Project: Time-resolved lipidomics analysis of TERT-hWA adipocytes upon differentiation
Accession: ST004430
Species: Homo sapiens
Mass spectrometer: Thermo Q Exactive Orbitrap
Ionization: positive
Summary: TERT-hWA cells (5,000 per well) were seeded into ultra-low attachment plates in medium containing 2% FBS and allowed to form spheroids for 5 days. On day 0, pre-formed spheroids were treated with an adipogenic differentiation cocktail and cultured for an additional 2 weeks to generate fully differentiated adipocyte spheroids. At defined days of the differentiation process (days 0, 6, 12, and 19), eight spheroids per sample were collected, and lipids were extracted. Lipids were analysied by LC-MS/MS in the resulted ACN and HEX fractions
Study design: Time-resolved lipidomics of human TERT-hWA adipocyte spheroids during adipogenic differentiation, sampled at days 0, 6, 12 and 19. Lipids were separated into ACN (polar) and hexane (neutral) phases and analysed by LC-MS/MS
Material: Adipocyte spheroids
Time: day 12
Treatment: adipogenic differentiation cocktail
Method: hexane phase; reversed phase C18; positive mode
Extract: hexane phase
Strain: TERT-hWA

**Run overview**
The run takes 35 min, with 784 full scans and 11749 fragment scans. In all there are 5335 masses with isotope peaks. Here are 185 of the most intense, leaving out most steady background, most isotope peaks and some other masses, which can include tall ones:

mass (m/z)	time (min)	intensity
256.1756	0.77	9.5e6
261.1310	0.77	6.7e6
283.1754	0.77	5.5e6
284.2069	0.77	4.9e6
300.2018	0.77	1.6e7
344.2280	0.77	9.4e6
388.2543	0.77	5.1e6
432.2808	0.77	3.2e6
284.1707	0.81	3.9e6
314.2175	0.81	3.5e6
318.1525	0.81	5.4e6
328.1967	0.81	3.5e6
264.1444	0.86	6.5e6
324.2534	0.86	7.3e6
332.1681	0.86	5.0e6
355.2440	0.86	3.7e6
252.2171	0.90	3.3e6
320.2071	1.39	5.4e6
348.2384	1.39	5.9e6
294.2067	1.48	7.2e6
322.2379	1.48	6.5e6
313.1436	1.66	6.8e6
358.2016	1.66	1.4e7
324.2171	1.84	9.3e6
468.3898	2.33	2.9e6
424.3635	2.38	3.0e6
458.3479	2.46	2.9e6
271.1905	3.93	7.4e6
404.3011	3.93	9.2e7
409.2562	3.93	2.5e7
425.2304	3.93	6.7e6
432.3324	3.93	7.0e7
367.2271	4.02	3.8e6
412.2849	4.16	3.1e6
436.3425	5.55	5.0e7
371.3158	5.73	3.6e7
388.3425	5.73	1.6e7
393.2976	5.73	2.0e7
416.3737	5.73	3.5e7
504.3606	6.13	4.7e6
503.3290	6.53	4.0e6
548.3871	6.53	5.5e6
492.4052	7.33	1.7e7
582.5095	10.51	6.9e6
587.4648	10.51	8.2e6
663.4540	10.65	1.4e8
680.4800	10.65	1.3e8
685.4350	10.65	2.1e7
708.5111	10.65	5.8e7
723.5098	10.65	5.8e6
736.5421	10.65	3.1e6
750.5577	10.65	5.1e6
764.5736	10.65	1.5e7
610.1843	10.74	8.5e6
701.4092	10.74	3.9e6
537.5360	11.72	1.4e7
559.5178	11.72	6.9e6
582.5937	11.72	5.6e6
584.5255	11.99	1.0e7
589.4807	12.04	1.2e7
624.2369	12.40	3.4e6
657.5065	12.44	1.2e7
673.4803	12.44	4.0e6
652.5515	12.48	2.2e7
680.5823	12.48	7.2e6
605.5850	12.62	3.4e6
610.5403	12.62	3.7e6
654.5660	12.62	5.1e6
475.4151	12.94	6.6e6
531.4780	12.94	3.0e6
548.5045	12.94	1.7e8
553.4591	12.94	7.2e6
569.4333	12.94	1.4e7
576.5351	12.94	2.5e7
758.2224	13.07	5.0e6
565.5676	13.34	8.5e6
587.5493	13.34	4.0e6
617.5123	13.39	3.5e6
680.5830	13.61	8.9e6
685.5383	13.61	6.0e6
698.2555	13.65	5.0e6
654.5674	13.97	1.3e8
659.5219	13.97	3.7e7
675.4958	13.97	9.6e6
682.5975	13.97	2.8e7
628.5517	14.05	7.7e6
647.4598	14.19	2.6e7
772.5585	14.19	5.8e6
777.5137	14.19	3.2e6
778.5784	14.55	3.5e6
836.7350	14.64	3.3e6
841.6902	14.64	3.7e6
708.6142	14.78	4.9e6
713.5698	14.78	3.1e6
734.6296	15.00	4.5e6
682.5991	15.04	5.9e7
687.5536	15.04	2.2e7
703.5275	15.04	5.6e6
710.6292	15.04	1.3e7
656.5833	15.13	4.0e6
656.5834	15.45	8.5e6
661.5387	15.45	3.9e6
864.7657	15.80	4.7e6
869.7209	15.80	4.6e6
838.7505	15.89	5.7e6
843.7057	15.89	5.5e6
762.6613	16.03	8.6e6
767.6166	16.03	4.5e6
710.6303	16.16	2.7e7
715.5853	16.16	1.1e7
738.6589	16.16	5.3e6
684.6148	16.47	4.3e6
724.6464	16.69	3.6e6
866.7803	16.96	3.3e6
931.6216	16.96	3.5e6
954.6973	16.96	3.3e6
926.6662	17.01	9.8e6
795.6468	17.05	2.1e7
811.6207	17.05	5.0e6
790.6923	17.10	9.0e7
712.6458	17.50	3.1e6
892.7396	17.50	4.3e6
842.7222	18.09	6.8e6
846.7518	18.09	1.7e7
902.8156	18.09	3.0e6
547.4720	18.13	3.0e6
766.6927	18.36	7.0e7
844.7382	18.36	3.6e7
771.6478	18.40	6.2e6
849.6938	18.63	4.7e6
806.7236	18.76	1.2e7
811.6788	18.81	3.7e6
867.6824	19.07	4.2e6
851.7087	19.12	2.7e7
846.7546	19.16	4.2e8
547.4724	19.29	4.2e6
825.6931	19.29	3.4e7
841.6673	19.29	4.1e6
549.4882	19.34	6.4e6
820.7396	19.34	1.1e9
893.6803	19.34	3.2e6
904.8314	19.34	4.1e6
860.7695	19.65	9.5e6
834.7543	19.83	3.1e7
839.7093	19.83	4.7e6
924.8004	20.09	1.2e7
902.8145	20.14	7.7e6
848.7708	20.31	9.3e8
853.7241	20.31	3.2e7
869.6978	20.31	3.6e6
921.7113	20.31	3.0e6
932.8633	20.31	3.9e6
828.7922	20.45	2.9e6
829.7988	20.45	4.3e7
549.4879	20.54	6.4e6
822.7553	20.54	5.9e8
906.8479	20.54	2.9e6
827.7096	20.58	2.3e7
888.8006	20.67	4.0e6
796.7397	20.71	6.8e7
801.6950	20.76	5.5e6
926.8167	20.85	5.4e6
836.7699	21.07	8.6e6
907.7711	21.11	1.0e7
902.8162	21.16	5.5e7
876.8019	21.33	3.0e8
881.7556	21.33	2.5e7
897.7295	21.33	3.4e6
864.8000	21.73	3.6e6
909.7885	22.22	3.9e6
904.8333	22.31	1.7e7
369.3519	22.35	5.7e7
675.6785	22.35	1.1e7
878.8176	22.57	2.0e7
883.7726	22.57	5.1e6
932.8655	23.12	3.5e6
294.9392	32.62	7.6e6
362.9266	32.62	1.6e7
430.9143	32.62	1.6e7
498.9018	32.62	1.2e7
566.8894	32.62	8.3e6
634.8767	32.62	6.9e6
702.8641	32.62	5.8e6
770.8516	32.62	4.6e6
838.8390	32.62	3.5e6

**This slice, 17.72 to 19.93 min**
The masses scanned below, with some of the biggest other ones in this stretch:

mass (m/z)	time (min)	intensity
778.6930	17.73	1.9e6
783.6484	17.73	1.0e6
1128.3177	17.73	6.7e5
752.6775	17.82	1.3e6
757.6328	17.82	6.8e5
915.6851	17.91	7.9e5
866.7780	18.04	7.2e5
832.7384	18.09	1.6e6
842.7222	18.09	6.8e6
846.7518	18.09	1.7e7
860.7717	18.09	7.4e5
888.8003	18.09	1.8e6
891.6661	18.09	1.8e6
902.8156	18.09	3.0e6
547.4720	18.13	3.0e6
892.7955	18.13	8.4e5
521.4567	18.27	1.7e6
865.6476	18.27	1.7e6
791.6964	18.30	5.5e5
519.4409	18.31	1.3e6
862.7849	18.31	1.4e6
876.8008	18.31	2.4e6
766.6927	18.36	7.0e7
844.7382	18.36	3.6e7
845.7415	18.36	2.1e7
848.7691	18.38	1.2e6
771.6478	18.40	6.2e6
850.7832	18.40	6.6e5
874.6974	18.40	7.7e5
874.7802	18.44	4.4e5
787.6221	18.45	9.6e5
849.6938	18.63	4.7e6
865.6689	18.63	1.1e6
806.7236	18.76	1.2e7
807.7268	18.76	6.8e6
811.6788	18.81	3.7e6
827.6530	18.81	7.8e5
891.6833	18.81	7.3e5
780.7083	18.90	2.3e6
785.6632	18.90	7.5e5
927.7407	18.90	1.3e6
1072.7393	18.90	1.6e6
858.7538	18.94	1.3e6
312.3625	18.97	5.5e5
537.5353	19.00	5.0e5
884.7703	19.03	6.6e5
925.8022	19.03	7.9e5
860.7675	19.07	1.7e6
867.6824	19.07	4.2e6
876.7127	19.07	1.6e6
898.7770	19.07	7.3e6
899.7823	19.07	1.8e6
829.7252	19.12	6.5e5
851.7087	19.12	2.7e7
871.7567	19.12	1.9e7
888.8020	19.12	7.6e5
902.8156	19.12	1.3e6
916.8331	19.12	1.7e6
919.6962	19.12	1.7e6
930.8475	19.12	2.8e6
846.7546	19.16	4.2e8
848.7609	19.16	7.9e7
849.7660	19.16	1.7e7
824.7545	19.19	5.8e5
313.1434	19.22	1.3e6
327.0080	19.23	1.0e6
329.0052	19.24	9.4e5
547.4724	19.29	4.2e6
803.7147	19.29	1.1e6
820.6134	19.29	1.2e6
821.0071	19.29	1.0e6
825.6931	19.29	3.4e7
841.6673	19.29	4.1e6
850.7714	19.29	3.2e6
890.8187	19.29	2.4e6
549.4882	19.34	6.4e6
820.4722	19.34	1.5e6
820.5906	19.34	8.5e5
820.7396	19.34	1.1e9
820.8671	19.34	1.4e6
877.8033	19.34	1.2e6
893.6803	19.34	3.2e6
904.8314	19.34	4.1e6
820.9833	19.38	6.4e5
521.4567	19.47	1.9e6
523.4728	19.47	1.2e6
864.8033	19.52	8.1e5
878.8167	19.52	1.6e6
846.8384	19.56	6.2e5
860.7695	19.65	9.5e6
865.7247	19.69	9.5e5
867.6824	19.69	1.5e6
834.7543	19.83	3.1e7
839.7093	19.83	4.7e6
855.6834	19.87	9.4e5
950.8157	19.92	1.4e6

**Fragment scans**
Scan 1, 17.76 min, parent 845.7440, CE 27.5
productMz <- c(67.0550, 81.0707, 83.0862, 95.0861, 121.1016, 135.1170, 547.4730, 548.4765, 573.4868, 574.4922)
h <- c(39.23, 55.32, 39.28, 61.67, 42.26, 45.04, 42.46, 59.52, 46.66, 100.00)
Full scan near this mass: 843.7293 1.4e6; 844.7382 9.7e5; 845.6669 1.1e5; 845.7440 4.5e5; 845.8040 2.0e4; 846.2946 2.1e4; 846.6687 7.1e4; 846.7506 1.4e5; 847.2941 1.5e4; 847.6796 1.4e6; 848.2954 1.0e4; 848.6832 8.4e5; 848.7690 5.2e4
Fragments with one fitting formula: 135.1170 C10H15+, 121.1016 C9H13+, 95.0861 C7H11+, 83.0862 C6H11+, 81.0707 C6H9+, 67.0550 C5H7+.

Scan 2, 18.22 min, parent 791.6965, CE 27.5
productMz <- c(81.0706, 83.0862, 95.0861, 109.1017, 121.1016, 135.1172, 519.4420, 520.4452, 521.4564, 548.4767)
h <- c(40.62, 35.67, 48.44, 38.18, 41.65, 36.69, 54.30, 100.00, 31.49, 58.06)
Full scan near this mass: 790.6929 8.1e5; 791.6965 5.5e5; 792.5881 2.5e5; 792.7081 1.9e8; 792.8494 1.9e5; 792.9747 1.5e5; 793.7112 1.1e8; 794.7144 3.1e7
The ion is C49H92NO6+. Confidence 0.97. Likely class: Glycerolipids. The selected precursor is its M+1 isotope peak.

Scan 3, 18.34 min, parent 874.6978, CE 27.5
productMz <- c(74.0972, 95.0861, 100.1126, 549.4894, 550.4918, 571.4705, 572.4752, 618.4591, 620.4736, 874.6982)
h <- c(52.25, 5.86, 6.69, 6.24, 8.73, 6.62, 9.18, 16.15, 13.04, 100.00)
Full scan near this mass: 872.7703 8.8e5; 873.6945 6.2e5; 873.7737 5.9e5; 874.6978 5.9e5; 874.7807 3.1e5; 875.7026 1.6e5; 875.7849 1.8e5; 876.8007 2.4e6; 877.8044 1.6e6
Best ion formula, uncertain: C55H94NaO6+. The selected precursor is its M+1 isotope peak.

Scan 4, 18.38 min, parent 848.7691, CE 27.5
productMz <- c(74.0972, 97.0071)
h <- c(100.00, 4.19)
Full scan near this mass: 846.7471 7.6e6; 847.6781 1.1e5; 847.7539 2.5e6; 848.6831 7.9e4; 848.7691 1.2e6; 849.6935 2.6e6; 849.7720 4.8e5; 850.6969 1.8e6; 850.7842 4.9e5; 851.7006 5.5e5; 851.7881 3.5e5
Best ion formula, uncertain: C53H102NO6+. Another ion of the same compound would help confirm this. Confidence 0.52.
Fragment ions: 74.0972 C4H12N+

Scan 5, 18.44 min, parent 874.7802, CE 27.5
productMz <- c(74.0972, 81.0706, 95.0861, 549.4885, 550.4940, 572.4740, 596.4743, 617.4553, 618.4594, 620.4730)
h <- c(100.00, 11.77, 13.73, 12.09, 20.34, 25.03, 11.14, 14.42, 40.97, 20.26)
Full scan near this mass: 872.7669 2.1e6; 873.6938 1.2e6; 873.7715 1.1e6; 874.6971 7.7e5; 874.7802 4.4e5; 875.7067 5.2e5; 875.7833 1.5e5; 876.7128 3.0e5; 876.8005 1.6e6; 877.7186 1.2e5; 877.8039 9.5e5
Best ion formula, uncertain: C55H102NO6+. The selected precursor is its M+2 isotope peak. The spectrum may be mixed.

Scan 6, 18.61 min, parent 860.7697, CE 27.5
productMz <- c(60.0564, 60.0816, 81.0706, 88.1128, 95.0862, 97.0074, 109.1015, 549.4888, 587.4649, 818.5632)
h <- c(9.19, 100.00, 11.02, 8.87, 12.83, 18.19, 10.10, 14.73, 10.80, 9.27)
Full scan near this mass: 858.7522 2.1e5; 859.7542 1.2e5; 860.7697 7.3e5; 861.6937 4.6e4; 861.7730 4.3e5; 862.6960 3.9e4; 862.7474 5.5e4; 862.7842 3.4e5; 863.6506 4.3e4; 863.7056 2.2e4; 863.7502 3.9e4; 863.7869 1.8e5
Best ion formula, uncertain: C54H102NO6+. A better scan would help confirm this. Confidence 0.73.
Fragment ions: 60.0816 C3H10N+ | 81.0706 C6H9+ | 88.1128 C5H14N+ | 95.0862 C7H11+ | 109.1015 C8H13+ | 549.4888 C35H65O4+

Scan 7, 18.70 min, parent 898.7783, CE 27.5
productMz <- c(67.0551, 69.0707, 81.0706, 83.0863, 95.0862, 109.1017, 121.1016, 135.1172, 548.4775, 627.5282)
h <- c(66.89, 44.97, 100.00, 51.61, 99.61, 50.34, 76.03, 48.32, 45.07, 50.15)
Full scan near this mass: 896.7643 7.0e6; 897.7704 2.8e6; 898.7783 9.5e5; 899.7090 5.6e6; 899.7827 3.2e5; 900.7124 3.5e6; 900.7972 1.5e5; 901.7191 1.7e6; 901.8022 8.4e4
Best ion formula, uncertain: C57H102NO6+. Confidence 0.89. Likely class: Glycerolipids. The selected precursor is its M+2 isotope peak.

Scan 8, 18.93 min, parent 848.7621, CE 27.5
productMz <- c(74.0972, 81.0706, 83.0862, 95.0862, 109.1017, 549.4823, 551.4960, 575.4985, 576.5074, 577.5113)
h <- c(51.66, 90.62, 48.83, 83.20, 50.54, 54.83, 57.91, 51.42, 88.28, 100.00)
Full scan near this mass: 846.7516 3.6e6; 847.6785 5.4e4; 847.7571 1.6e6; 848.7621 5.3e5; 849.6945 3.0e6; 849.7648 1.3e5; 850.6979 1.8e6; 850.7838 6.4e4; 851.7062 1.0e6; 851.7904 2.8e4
Best ion formula, uncertain: C53H100NO6+. Confidence 0.88. Likely class: Glycerolipids. The selected precursor is its M+2 isotope peak.

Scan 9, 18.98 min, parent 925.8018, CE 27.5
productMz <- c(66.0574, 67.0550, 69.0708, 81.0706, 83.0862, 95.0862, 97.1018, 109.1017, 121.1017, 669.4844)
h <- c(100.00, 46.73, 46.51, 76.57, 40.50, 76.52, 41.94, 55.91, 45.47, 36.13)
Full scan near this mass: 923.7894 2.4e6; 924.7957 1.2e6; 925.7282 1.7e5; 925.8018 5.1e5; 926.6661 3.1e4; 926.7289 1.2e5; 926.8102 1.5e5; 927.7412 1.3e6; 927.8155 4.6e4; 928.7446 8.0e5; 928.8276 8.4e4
Best ion formula, uncertain: C58H105N2O6+. Another ion of the same compound would help confirm this. Confidence 0.84.
Fragment ions: 67.0550 C5H7+ | 69.0708 C5H9+ | 81.0706 C6H9+ | 83.0862 C6H11+ | 95.0862 C7H11+ | 97.1018 C7H13+ | 109.1017 C8H13+ | 121.1017 C9H13+

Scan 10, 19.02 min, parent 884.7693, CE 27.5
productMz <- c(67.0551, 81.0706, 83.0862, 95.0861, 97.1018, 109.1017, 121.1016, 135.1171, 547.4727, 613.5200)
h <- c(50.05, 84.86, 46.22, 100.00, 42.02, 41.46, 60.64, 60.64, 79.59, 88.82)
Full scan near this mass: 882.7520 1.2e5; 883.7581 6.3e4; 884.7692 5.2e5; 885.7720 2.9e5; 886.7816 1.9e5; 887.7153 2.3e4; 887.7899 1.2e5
triacylglycerol; TG 53:5; C56H98O6; [M+NH4]+. Only the total of carbons and double bonds is known.
Fragment ions: 67.0551 C5H7+ | 81.0706 C6H9+ | 83.0862 C6H11+ | 95.0861 C7H11+ | 97.1018 C7H13+ | 109.1017 C8H13+ | 121.1016 C9H13+ | 135.1171 C10H15+ | 547.4727 C35H63O4+ | 613.5200 C40H69O4+

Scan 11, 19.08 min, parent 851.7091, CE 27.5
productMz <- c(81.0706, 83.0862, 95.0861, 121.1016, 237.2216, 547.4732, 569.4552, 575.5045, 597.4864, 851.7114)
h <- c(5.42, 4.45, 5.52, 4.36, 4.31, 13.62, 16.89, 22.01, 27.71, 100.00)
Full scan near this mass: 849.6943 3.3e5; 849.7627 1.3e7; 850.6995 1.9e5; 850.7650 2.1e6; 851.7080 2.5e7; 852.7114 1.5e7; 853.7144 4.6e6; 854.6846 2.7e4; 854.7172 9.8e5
Likely formula C53H96O6 ([M+Na]+, ion C53H96NaO6+). Confidence 0.92. Likely class: Glycerolipids.
Fragment ions: 81.0706 C6H9+ | 83.0862 C6H11+ | 95.0861 C7H11+ | 121.1016 C9H13+ | 237.2216 C16H29O+ | 569.4552 C35H62NaO4+ | 597.4864 C37H66NaO4+ | 851.7114 precursor

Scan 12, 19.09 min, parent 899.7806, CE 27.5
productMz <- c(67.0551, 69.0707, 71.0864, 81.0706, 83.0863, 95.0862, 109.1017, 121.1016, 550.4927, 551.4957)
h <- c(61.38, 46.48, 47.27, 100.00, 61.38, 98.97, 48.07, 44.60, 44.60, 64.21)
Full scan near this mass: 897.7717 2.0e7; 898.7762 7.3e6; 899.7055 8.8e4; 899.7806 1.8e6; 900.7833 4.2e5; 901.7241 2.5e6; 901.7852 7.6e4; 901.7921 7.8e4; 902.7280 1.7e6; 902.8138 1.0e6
Best ion formula, uncertain: C56H103N2O6+. Another ion of the same compound would help confirm this. Confidence 0.80.
Fragment ions: 67.0551 C5H7+ | 69.0707 C5H9+ | 71.0864 C5H11+ | 81.0706 C6H9+ | 83.0863 C6H11+ | 95.0862 C7H11+ | 109.1017 C8H13+ | 121.1016 C9H13+ | 551.4957 C37H63N2O+

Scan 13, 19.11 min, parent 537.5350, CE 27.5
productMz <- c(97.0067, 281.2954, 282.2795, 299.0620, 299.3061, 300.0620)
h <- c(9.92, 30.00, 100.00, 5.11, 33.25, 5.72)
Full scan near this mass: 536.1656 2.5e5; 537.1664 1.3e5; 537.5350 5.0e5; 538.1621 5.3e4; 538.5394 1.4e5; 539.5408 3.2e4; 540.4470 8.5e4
[M+H]+ of C34H68N2O2; probably N-[2-(hexadecanoylamino)ethyl]hexadecanamide, CCCCCCCCCCCCCCCC(=O)NCCNC(=O)CCCCCCCCCCCCCCC or a near isomer. Confidence 0.72. Likely class: Fatty Acyls.
Fragment ions: 281.2954 C18H37N2+ | 282.2795 C18H36NO+ | 299.3061 C18H39N2O+

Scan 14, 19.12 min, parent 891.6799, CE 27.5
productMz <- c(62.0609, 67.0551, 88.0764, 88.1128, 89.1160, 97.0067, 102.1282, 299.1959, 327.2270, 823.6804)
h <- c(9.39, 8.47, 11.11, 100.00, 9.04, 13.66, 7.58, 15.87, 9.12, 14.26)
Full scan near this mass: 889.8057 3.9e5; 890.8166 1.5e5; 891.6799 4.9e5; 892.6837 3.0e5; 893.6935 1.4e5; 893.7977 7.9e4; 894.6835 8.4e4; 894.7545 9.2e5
Fragments with one fitting formula: 102.1282 C6H16N+, 88.1128 C5H14N+, 88.0764 C4H10NO+, 67.0551 C5H7+, 62.0609 C2H8NO+.

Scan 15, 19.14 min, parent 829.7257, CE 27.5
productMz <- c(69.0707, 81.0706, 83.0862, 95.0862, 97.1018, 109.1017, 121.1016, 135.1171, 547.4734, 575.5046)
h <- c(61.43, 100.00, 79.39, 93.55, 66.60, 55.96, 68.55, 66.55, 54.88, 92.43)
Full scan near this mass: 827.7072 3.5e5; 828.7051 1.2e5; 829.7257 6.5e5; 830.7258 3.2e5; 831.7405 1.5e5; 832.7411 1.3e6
Elutes with scan 11, and together they fit one molecule, C53H96O6, as [M+Na]+ there and [M+H]+ here. So this ion is probably C53H97O6+.
Fragment ions: 69.0707 C5H9+ | 81.0706 C6H9+ | 83.0862 C6H11+ | 95.0862 C7H11+ | 97.1018 C7H13+ | 109.1017 C8H13+ | 121.1016 C9H13+ | 135.1171 C10H15+ | 547.4734 C35H63O4+ | 575.5046 C37H67O4+

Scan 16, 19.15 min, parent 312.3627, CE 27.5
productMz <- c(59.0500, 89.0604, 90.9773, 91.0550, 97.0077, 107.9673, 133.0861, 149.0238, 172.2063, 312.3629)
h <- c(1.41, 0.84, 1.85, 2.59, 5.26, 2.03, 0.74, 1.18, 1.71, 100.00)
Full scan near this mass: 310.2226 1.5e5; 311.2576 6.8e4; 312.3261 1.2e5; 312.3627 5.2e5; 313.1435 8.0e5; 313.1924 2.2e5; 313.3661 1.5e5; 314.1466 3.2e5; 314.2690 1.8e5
Best ion formula, uncertain: C21H46N+. A better scan would help confirm this.

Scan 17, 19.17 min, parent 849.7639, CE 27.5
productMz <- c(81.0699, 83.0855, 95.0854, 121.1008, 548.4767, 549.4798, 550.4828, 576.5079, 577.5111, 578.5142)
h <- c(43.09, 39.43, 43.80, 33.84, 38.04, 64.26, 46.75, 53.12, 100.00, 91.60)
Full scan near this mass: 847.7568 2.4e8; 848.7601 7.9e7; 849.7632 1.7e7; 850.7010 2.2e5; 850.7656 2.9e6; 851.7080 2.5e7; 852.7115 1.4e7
The ion is C52H101N2O6+. Another ion of the same compound would help confirm this. Confidence 0.94.
Fragment ions: 81.0699 C6H9+ | 83.0855 C6H11+ | 95.0854 C7H11+ | 121.1008 C9H13+ | 549.4798 C34H63NO4+• | 577.5111 C36H67NO4+•

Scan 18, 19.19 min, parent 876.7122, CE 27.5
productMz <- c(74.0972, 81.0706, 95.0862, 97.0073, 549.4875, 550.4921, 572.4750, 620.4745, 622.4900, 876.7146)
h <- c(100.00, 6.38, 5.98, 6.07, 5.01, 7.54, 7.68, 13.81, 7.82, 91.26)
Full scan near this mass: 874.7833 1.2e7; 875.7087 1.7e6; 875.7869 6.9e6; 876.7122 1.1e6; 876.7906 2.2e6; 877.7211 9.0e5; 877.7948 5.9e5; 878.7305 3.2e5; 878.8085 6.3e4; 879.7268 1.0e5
Best ion formula, uncertain: C55H96NaO6+. The selected precursor is its M+1 isotope peak. The spectrum may be mixed.

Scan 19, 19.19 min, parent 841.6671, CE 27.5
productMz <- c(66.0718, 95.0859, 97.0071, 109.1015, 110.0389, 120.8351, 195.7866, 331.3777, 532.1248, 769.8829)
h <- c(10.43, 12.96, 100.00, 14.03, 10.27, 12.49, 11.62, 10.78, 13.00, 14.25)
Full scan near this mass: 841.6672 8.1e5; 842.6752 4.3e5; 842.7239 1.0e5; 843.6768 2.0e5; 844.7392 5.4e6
Best ion formula, uncertain: C51H94KO6+. Another ion of the same compound would help confirm this. Much of the strong signal is not assigned to this ion.

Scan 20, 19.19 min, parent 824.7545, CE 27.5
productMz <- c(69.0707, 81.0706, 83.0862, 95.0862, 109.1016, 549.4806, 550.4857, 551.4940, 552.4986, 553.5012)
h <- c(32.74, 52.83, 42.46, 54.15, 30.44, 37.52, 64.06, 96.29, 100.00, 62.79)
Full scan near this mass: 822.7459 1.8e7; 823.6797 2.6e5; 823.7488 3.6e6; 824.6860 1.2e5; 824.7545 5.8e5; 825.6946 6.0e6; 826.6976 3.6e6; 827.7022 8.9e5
Fragments with one fitting formula: 109.1016 C8H13+, 95.0862 C7H11+, 83.0862 C6H11+, 81.0706 C6H9+, 69.0707 C5H9+.

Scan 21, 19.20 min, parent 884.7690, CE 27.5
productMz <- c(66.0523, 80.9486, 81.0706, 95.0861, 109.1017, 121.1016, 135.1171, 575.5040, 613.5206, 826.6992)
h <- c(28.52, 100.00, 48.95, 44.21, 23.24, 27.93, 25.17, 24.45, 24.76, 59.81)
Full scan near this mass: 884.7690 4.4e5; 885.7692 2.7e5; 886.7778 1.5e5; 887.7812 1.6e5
Best ion formula, uncertain: C56H102NO6+. Confidence 0.86.
Fragment ions: 81.0706 C6H9+ | 95.0861 C7H11+ | 109.1017 C8H13+ | 121.1016 C9H13+ | 135.1171 C10H15+ | 575.5040 C37H67O4+ | 613.5206 C40H69O4+ | 826.6992 C52H92NO6+ (loss of C4H10)

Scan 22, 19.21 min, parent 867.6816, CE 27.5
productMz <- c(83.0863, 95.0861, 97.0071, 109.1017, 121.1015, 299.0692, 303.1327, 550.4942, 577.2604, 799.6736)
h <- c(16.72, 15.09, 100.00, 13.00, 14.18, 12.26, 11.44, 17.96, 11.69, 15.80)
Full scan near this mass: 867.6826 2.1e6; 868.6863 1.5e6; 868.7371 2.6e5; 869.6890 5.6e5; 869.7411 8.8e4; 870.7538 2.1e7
Elutes with scan 11, and together they fit one molecule, C53H96O6, as [M+Na]+ there and [M+K]+ here. That would make the ion C53H96KO6+.

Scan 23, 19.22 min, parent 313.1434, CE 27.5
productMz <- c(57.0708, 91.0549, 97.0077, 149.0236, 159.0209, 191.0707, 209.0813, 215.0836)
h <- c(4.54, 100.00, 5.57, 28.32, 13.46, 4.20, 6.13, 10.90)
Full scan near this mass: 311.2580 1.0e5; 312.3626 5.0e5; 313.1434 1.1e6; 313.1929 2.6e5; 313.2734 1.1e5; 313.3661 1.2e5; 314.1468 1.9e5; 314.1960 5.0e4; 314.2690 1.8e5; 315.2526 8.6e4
[M+H]+ of C19H20O4; probably Benzyl butyl phthalate, CCCCOC(=O)c1ccccc1C(=O)OCc1ccccc1 or a near isomer. Confidence 0.83. Likely class: Benzene and substituted derivatives.
Fragment ions: 57.0708 C4H9+ | 91.0549 C7H7+ | 149.0236 C8H5O3+ | 191.0707 C11H11O3+ | 209.0813 C11H13O4+

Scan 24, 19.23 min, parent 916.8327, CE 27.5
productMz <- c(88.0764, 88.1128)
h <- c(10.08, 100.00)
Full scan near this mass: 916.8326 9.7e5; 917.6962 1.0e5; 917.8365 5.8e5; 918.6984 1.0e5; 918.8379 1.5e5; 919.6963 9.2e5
Best ion formula, uncertain: C58H110NO6+. Confidence 0.64.

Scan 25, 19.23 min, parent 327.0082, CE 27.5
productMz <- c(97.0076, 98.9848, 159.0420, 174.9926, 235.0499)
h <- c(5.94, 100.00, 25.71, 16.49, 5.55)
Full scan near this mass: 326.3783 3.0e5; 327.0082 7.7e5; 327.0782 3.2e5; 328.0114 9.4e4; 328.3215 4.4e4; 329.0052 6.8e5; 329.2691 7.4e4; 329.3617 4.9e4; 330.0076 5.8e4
Best ion formula, uncertain: C9H19Cl3O4P+.

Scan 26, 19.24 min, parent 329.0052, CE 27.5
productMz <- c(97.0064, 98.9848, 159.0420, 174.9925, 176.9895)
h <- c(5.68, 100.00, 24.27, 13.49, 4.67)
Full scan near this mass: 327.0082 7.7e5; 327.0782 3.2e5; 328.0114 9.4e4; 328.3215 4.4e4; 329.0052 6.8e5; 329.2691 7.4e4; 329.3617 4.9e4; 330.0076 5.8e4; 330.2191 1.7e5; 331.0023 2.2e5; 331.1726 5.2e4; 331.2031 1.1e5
Best ion formula, uncertain: C9H19Cl3O4P+. The selected precursor is its M+2 isotope peak.

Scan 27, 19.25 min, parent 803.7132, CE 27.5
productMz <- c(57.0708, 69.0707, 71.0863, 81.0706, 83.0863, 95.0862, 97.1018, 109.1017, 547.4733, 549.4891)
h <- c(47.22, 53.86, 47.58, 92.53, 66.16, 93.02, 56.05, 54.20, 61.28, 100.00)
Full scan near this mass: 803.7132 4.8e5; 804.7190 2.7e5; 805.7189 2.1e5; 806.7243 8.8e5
Likely formula C51H94O6 ([M+H]+, ion C51H95O6+). Confidence 0.96. Likely class: Glycerolipids.
Fragment ions: 57.0708 C4H9+ | 69.0707 C5H9+ | 71.0863 C5H11+ | 81.0706 C6H9+ | 83.0863 C6H11+ | 95.0862 C7H11+ | 97.1018 C7H13+ | 109.1017 C8H13+ | 547.4733 C35H63O4+ | 549.4891 C35H65O4+

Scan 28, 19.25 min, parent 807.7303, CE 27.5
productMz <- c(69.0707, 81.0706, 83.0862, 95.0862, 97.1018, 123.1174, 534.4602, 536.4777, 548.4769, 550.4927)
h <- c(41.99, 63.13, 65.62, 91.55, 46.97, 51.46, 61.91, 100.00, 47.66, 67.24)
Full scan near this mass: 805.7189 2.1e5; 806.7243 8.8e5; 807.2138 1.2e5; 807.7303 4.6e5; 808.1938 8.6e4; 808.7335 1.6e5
The ion is C50H96NO6+. Confidence 0.93. Likely class: Glycerolipids. The selected precursor is its M+1 isotope peak.

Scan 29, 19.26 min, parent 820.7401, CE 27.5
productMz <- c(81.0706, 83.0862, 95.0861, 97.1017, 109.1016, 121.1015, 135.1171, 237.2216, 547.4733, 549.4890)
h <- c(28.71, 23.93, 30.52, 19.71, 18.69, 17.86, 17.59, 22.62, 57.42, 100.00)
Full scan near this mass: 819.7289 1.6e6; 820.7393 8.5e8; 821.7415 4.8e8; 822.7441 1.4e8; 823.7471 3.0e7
Appears at about the same time as scan 27, and together they fit one molecule, C51H94O6, as [M+H]+ there and [M+NH4]+ here. Level 3: TG 48:2 | C51H94O6 | [M+NH4]+.
Fragment ions: 81.0706 C6H9+ | 83.0862 C6H11+ | 95.0861 C7H11+ | 97.1017 C7H13+ | 109.1016 C8H13+ | 121.1015 C9H13+ | 135.1171 C10H15+ | 237.2216 C16H29O+ | 547.4733 C35H63O4+ | 549.4890 C35H65O4+

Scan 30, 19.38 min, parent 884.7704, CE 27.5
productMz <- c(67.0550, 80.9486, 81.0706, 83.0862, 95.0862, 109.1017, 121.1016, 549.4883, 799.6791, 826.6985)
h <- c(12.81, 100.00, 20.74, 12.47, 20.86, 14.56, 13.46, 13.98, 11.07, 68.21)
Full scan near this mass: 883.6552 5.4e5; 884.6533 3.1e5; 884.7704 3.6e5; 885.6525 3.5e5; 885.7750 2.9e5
Best ion formula, uncertain: C56H102NO6+. Confidence 0.86.
Fragment ions: 67.0550 C5H7+ | 81.0706 C6H9+ | 83.0862 C6H11+ | 95.0862 C7H11+ | 109.1017 C8H13+ | 121.1016 C9H13+ | 549.4883 C35H65O4+ | 826.6985 C52H92NO6+ (loss of C4H10)

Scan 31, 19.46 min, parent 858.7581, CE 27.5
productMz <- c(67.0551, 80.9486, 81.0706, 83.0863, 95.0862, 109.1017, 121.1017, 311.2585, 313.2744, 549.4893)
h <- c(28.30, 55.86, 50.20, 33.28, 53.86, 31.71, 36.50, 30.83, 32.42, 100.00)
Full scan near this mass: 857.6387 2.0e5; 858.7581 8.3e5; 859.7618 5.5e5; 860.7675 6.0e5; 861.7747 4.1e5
The ion is C54H100NO6+. Confidence 0.98. Likely class: Glycerolipids.
Fragment ions: 67.0551 C5H7+ | 81.0706 C6H9+ | 83.0863 C6H11+ | 95.0862 C7H11+ | 109.1017 C8H13+ | 121.1017 C9H13+ | 311.2585 C19H35O3+ | 313.2744 C19H37O3+ | 549.4893 C35H65O4+

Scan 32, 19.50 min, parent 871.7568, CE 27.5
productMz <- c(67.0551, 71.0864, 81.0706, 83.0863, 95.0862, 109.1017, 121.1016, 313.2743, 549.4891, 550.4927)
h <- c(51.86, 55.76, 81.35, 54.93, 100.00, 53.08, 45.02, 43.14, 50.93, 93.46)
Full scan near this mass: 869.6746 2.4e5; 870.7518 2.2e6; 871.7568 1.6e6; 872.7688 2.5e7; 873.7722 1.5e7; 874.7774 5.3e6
Best ion formula, uncertain: C55H100NO6+.

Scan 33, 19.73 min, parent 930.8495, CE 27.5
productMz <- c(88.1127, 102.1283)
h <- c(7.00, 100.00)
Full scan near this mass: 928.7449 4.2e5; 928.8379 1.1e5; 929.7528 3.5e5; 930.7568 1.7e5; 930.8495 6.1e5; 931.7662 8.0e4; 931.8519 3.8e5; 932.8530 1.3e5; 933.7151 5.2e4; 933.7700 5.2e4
Fragments with one fitting formula: 102.1283 C6H16N+, 88.1127 C5H14N+.

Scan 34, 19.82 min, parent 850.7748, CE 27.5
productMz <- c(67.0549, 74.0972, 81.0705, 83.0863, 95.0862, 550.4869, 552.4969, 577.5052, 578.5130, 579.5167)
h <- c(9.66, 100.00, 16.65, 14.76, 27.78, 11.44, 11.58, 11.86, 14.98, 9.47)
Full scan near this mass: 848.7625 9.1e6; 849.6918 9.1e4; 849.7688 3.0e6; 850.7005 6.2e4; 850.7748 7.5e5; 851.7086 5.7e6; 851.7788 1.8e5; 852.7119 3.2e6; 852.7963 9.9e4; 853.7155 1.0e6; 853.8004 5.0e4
Fragments with one fitting formula: 95.0862 C7H11+, 83.0863 C6H11+, 81.0705 C6H9+, 74.0972 C4H12N+, 67.0549 C5H7+.

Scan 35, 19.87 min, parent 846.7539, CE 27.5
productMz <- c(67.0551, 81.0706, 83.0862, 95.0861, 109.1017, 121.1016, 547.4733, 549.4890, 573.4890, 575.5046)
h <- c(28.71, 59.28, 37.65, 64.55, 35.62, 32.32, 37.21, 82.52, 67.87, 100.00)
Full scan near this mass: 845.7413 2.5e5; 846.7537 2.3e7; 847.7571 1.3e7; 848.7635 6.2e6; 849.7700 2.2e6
This mass peaks at the same time as that of scan 11, and together they fit one molecule, C53H96O6, as [M+Na]+ there and [M+NH4]+ here. Lipid: TG 50:3 (C53H96O6, [M+NH4]+).
Fragment ions: 67.0551 C5H7+ | 81.0706 C6H9+ | 83.0862 C6H11+ | 95.0861 C7H11+ | 109.1017 C8H13+ | 121.1016 C9H13+ | 547.4733 C35H63O4+ | 549.4890 C35H65O4+ | 573.4890 C37H65O4+ | 575.5046 C37H67O4+

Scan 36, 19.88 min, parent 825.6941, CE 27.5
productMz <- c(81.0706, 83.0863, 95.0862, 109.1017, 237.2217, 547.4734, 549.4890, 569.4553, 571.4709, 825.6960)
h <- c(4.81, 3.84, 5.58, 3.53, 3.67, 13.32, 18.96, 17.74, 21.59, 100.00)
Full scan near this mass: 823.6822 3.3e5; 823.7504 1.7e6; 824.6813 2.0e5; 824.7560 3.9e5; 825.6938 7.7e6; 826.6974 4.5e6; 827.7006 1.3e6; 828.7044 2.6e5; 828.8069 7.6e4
This mass peaks at the same time as that of scan 29, and the two masses fit one molecule, C51H94O6, as [M+NH4]+ there and [M+Na]+ here. The ion is then C51H94NaO6+.
Fragment ions: 81.0706 C6H9+ | 83.0863 C6H11+ | 95.0862 C7H11+ | 109.1017 C8H13+ | 237.2217 C16H29O+ | 569.4553 C35H62NaO4+ | 571.4709 C35H64NaO4+ | 825.6960 precursor

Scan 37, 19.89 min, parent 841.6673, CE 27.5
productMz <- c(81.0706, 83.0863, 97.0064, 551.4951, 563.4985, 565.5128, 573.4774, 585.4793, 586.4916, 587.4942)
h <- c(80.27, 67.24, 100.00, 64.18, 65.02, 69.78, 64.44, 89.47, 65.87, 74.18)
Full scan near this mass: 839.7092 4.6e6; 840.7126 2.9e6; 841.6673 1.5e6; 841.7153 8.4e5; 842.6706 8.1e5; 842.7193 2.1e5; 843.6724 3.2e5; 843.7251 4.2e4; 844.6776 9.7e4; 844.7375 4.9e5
This mass peaks at the same time as that of scan 29, and together they fit one molecule, C51H94O6, as [M+NH4]+ there and [M+K]+ here. The ion is then C51H94KO6+.
Fragment ions: 81.0706 C6H9+ | 83.0863 C6H11+ | 97.0064 C3H6KO+ | 563.4985 C38H68K+ | 565.5128 C38H70K+

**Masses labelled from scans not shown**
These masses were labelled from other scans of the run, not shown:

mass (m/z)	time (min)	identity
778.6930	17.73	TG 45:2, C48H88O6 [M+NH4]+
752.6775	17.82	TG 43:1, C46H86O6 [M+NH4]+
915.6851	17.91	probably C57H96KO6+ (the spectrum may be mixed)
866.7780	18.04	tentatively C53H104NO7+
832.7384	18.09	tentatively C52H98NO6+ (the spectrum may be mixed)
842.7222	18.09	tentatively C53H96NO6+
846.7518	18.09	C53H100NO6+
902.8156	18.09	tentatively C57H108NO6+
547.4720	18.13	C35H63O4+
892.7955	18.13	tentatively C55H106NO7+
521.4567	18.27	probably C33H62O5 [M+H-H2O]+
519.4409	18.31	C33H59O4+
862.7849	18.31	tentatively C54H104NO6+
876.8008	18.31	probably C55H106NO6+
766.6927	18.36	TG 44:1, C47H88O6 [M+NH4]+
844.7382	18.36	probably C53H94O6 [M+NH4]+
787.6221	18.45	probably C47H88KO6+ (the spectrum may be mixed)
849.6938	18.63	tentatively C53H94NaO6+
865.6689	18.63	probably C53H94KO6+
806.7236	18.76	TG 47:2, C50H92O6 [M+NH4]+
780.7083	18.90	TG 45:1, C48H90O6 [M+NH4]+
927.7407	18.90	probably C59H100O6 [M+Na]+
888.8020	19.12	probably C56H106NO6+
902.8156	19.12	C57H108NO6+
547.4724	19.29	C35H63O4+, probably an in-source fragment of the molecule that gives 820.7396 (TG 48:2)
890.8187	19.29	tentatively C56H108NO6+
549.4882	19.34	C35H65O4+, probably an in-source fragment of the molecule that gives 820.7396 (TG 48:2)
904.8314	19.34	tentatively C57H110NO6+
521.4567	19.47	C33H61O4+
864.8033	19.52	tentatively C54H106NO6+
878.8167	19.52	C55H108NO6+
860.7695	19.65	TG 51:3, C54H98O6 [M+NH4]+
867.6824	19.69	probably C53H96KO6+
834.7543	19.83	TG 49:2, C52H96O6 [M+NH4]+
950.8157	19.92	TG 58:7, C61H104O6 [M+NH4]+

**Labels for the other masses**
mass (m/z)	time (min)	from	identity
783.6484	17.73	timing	probably [M+Na]+ of the molecule that gives 778.6930 (TG 45:2)
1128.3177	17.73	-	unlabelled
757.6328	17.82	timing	probably [M+Na]+ of the molecule that gives 752.6775 (TG 43:1)
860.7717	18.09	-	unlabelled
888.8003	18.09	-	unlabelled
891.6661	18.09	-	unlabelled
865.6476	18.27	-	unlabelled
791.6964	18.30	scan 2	perhaps an isotope peak of C49H92NO6+
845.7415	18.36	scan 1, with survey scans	probably an isotope peak of 844.7382
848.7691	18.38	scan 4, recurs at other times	tentatively C53H102NO6+ (perhaps background, or a peak's tail)
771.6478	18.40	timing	probably [M+Na]+ of the molecule that gives 766.6927 (TG 44:1)
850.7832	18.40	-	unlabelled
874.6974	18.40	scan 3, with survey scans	probably an isotope peak of 873.6942
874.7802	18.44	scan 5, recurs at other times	perhaps an isotope peak of C55H102NO6+ (perhaps background, or a peak's tail)
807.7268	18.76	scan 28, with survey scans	probably an isotope peak of 806.7236
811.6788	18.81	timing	probably [M+Na]+ of the molecule that gives 806.7236 (TG 47:2)
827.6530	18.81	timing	probably [M+K]+ of the molecule that gives 806.7236 (TG 47:2)
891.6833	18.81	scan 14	unlabelled
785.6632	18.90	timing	probably [M+Na]+ of the molecule that gives 780.7083 (TG 45:1)
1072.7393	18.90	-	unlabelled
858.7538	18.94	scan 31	C54H100NO6+
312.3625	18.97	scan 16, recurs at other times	tentatively C21H46N+ (perhaps background, or a peak's tail)
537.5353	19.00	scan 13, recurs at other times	likely N-[2-(hexadecanoylamino)ethyl]hexadecanamide or an isomer, C34H68N2O2 [M+H]+, usually a lab contaminant (perhaps background, or a peak's tail)
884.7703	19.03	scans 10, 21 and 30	TG 53:5, C56H98O6 [M+NH4]+
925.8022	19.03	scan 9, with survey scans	probably an isotope peak of 924.7955, and not the ion that its scan alone suggests
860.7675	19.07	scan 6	tentatively C54H102NO6+
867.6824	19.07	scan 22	tentatively C53H96KO6+
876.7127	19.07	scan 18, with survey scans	probably an isotope peak of 875.7094
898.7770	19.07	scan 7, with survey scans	probably an isotope peak of 896.7692
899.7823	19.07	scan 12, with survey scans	probably an isotope peak of 896.7692, and not the ion that its scan alone suggests
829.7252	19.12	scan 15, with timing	probably [M+H]+ of the molecule that gives 846.7546 (TG 50:3)
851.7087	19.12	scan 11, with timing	probably [M+Na]+ of the molecule that gives 846.7546 (TG 50:3)
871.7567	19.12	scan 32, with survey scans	probably an isotope peak of 870.7534
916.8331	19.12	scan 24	tentatively C58H110NO6+
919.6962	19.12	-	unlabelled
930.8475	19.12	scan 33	unlabelled
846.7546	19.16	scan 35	TG 50:3, C53H96O6 [M+NH4]+
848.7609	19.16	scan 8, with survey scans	probably an isotope peak of 846.7546
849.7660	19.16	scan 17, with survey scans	probably an isotope peak of 846.7546, and not the ion that its scan alone suggests
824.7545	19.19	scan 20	unlabelled
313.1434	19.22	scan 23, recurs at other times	likely Benzyl butyl phthalate or an isomer, C19H20O4 [M+H]+, usually a lab contaminant (perhaps background, or a peak's tail)
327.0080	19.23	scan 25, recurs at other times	tentatively C9H19Cl3O4P+ (perhaps background, or a peak's tail)
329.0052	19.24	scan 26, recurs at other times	perhaps an isotope peak of C9H19Cl3O4P+ (perhaps background, or a peak's tail)
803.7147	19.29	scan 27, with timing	probably [M+H]+ of the molecule that gives 820.7396 (TG 48:2)
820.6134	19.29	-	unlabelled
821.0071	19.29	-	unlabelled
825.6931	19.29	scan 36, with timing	probably [M+Na]+ of the molecule that gives 820.7396 (TG 48:2)
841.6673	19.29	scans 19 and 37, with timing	probably [M+K]+ of the molecule that gives 820.7396 (TG 48:2)
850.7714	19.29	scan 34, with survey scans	probably an isotope peak of 846.7546
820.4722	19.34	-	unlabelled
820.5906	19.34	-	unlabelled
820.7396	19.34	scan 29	TG 48:2, C51H94O6 [M+NH4]+
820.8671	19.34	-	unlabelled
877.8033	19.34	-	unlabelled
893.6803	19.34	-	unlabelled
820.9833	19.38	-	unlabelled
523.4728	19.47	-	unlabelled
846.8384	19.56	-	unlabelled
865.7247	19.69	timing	probably [M+Na]+ of the molecule that gives 860.7695 (TG 51:3)
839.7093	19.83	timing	probably [M+Na]+ of the molecule that gives 834.7543 (TG 49:2)
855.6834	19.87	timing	probably [M+K]+ of the molecule that gives 834.7543 (TG 49:2)

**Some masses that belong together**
- At 17.73 min, 2 masses probably come from one molecule, TG 45:2 (C48H88O6): 778.6930 [M+NH4]+ and 783.6484 [M+Na]+.
- At 17.82 min, 2 masses probably come from one molecule, TG 43:1 (C46H86O6): 752.6775 [M+NH4]+ and 757.6328 [M+Na]+.
- At 18.36 min, 2 masses probably come from one molecule, TG 44:1 (C47H88O6): 766.6927 [M+NH4]+ and 771.6478 [M+Na]+.
- At 18.76 min, 3 masses probably come from one molecule, TG 47:2 (C50H92O6): 806.7236 [M+NH4]+, 811.6788 [M+Na]+ and 827.6530 [M+K]+.
- At 18.90 min, 2 masses probably come from one molecule, TG 45:1 (C48H90O6): 780.7083 [M+NH4]+ and 785.6632 [M+Na]+.
- At 19.16 min, 3 masses probably come from one molecule, TG 50:3 (C53H96O6): 846.7546 [M+NH4]+, 829.7252 [M+H]+ and 851.7087 [M+Na]+.
- At 19.34 min, 6 masses probably come from one molecule, TG 48:2 (C51H94O6): 820.7396 [M+NH4]+, 803.7147 [M+H]+, 825.6931 [M+Na]+, 841.6673 [M+K]+, 547.4724 fragment and 549.4882 fragment.
- At 19.65 min, 2 masses probably come from one molecule, TG 51:3 (C54H98O6): 860.7695 [M+NH4]+ and 865.7247 [M+Na]+.
- At 19.83 min, 3 masses probably come from one molecule, TG 49:2 (C52H96O6): 834.7543 [M+NH4]+, 839.7093 [M+Na]+ and 855.6834 [M+K]+.